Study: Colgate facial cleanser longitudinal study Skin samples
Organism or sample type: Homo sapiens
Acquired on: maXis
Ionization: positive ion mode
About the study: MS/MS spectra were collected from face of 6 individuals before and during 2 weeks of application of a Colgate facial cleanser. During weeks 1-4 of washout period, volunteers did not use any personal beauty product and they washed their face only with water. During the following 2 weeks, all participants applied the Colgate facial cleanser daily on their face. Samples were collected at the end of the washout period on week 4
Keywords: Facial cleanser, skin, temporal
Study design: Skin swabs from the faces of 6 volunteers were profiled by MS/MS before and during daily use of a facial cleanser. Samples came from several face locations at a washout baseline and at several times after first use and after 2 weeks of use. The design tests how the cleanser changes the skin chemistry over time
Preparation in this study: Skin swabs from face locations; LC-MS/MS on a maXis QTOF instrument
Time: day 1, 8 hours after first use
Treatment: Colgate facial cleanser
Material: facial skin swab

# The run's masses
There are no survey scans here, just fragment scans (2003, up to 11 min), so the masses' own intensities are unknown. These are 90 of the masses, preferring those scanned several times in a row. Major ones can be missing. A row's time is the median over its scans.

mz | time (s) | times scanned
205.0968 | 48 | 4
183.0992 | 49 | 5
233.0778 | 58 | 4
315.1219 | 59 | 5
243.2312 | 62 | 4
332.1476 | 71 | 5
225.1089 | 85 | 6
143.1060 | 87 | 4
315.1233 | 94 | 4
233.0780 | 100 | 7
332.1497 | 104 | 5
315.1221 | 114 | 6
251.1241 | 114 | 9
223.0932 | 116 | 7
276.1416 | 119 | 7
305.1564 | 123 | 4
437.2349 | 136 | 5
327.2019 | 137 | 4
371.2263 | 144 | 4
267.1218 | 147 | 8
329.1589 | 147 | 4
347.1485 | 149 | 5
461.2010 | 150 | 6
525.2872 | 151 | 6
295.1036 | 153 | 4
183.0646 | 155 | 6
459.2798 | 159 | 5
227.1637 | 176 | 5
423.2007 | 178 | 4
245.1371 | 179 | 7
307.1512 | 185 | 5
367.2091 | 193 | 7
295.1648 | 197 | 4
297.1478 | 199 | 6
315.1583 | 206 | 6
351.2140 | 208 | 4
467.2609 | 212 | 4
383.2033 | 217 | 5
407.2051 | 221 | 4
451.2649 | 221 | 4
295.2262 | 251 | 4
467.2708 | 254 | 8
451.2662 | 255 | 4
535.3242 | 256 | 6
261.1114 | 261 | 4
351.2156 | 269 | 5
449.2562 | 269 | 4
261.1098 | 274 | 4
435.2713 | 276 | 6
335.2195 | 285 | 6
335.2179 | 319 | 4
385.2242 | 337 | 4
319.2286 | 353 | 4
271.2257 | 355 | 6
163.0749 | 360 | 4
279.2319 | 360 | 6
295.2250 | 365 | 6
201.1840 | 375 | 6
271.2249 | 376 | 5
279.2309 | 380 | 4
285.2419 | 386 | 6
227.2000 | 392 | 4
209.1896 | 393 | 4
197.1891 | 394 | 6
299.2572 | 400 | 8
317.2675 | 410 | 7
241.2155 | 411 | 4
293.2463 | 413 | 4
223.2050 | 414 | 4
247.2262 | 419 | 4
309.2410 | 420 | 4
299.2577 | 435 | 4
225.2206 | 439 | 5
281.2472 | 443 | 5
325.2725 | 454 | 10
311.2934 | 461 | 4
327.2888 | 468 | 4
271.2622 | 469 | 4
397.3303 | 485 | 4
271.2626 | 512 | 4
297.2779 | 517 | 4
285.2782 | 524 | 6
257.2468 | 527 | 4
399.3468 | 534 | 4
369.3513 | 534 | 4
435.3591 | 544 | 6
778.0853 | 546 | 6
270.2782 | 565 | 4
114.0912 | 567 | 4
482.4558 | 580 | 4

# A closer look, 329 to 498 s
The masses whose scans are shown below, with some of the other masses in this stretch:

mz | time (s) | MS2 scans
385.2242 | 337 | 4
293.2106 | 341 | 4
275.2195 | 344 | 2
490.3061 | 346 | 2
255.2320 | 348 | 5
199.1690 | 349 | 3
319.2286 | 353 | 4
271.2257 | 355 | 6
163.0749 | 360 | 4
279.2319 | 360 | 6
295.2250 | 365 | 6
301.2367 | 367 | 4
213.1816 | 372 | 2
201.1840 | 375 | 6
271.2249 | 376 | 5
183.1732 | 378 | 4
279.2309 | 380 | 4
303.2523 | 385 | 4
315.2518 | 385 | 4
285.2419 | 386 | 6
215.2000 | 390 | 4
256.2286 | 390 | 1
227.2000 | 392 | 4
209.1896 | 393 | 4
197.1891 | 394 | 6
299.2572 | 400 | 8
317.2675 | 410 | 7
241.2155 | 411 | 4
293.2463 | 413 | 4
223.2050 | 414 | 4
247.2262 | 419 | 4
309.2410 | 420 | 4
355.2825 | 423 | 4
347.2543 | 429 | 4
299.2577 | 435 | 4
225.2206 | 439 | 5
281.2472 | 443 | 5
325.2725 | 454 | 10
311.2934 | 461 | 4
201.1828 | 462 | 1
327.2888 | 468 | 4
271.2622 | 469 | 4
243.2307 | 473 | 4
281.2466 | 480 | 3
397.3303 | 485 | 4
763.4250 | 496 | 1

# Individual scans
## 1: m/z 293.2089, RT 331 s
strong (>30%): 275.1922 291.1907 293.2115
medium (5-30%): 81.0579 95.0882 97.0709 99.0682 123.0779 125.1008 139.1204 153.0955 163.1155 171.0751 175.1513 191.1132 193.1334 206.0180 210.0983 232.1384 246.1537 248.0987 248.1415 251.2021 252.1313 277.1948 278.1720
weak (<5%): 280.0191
Ion formula probably C18H29O3+. This scan alone may not settle the call. Much of the strong signal is not assigned to this ion.

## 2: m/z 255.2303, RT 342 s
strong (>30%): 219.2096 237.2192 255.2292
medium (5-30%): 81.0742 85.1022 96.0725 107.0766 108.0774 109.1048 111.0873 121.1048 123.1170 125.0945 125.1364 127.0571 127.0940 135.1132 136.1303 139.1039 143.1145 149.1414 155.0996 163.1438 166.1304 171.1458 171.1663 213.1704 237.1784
Ion formula probably C16H31O2+. Much of the strong signal is not assigned to this ion.

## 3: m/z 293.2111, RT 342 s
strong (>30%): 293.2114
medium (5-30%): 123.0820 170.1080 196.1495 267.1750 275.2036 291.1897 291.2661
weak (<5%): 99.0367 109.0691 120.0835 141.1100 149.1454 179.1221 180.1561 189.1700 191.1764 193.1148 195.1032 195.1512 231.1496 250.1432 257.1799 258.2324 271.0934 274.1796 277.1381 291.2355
Composition C18H29O3+; not identified further. This scan alone may not settle the call.

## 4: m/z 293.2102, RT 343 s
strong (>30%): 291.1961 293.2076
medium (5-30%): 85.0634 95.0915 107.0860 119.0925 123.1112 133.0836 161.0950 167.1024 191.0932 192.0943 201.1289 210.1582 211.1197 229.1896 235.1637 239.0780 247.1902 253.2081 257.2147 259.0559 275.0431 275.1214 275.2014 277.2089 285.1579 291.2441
Neutral losses: H2O to 275.2014. Fragments with one fitting formula: 107.0860 C8H11+. No confident formula. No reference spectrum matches.

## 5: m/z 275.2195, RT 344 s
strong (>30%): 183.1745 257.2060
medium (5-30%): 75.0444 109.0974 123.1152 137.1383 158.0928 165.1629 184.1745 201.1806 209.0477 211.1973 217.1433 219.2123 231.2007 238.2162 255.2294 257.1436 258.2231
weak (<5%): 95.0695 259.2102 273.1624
Composition C15H31O4+; not identified further. This scan alone may not settle the call.

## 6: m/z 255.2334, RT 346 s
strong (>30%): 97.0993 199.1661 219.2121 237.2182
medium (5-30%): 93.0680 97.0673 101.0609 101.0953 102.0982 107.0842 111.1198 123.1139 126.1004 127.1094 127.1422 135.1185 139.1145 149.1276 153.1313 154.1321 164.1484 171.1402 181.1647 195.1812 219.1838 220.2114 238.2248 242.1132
Ion formula probably C16H31O2+. Much of the strong signal is not assigned to this ion.

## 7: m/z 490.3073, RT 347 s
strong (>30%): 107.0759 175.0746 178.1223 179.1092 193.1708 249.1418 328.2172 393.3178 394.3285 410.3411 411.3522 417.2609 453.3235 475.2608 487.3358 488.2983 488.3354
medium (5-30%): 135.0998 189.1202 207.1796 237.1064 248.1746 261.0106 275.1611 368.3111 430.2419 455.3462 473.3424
Ion formula probably C21H48NO9S+. This scan alone may not settle the call.

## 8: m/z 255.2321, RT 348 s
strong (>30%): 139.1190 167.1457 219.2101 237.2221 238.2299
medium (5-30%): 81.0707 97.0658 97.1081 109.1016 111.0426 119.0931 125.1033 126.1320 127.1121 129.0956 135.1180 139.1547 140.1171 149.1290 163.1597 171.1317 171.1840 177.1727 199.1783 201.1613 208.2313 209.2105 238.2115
Neutral losses: H2O to 237.2221, 2 H2O to 219.2101. Fragments with one fitting formula: 109.1016 C8H13+, 97.0658 C6H9O+, 81.0707 C6H9+. No confident formula. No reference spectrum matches.

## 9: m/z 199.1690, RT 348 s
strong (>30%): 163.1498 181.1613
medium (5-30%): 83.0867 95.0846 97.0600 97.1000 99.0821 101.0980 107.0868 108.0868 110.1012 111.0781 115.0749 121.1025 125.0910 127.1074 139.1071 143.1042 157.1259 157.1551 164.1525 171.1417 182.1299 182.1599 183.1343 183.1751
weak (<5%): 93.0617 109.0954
Composition C12H23O2+; not identified further. This scan alone may not settle the call.

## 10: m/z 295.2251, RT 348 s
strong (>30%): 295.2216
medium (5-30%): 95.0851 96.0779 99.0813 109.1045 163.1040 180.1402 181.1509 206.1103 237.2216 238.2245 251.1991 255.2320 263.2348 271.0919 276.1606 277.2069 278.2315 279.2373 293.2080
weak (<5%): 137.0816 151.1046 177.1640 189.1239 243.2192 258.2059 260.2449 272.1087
Fragments with one fitting formula: 99.0813 C6H11O+, 95.0851 C7H11+. No confident formula. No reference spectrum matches.

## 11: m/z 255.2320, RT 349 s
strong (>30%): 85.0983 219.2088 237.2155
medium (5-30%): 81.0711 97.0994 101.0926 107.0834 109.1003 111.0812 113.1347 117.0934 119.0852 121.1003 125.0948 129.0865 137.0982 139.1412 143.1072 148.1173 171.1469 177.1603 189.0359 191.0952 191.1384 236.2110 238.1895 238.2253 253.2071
Composition C16H31O2+; not identified further. Much of the strong signal is not assigned to this ion.

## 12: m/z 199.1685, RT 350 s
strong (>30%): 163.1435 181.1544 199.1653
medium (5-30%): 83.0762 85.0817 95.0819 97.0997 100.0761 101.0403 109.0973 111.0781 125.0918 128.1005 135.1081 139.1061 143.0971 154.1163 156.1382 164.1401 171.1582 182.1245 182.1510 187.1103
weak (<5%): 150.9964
Composition C12H23O2+; not identified further.

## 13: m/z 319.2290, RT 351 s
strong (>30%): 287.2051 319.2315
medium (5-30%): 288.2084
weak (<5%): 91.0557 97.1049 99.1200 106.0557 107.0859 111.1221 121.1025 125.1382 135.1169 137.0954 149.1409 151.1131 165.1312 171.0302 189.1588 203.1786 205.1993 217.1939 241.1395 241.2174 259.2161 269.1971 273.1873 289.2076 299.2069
Candidate ion formulas, none certain: C17H35O3S+, score 0.16. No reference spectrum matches.

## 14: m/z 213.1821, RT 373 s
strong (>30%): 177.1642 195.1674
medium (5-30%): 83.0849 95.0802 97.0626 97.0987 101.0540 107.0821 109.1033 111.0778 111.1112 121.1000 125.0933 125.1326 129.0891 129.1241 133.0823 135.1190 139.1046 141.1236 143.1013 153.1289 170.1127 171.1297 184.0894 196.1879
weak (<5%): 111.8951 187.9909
No confident formula. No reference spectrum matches.

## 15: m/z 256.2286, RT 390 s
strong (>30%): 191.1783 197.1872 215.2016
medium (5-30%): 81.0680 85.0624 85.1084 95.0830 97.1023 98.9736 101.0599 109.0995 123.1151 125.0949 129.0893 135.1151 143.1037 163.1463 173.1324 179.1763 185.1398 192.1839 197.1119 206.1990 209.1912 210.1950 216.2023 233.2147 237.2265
Fragments with one fitting formula: 97.1023 C7H13+. No confident formula. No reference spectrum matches.

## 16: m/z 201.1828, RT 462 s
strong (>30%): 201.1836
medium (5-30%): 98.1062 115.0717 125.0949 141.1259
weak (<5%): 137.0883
Ion formula probably C12H25O2+. This scan alone may not settle the call.

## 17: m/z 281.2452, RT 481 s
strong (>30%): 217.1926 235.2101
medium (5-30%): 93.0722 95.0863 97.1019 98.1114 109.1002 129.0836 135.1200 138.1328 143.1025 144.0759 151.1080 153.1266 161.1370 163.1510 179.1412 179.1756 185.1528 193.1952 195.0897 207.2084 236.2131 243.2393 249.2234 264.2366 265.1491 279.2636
No confident formula. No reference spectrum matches.

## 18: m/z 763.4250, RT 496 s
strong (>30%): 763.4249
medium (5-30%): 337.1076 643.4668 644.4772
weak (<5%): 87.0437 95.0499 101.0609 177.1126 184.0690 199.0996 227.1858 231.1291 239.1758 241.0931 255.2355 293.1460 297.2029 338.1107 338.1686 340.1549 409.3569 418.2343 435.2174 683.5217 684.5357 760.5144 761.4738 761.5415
Fragments with one fitting formula: 95.0499 C6H7O+, 87.0437 C4H7O2+. No confident formula. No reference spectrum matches.

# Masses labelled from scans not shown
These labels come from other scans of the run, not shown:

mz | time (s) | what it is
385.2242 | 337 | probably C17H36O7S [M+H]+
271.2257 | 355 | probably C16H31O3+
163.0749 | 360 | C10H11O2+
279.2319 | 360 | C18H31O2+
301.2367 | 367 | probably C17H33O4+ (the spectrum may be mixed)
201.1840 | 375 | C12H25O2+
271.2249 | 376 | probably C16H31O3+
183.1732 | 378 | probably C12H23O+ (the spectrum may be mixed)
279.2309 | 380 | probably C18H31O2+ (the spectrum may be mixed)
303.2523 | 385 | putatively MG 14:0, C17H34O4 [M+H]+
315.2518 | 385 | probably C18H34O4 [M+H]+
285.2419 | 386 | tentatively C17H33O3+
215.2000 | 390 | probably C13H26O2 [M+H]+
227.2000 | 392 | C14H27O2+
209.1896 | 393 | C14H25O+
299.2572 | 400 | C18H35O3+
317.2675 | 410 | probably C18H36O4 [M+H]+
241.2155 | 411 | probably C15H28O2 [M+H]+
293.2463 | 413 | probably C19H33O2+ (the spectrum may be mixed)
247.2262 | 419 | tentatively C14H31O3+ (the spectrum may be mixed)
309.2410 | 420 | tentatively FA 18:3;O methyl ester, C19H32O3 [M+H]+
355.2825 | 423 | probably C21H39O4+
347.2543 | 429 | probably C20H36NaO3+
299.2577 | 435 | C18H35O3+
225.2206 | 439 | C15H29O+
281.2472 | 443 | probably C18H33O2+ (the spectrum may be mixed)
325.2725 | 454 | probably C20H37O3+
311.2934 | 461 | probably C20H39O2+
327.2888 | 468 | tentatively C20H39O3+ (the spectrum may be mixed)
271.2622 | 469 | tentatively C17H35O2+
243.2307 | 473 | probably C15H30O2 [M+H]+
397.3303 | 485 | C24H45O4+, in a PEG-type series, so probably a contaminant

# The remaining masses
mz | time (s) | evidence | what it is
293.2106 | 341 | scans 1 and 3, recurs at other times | tentatively C18H29O3+ (the spectrum may be mixed) (perhaps background, or a peak's tail)
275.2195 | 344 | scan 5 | probably C15H31O4+
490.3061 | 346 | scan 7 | tentatively C21H48NO9S+
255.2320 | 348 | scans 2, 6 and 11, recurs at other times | tentatively C16H31O2+ (the spectrum may be mixed) (perhaps background, or a peak's tail)
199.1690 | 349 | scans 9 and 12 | probably C12H23O2+
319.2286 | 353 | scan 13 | not assigned
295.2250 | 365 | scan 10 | not assigned
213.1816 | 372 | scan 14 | not assigned
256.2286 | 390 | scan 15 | not assigned
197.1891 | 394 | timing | probably [M+H-H2O]+ of the molecule that gives 215.2000 (C13H26O2)
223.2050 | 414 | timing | probably [M+H-H2O]+ of the molecule that gives 241.2155 (C15H28O2)
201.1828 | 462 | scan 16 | tentatively C12H25O2+
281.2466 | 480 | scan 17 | not assigned
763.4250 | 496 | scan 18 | not assigned

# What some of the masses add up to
- At 390 s, 2 masses probably come from one molecule, C13H26O2: 215.2000 [M+H]+ and 197.1891 [M+H-H2O]+.
- At 411 s, 2 masses probably come from one molecule, C15H28O2: 241.2155 [M+H]+ and 223.2050 [M+H-H2O]+.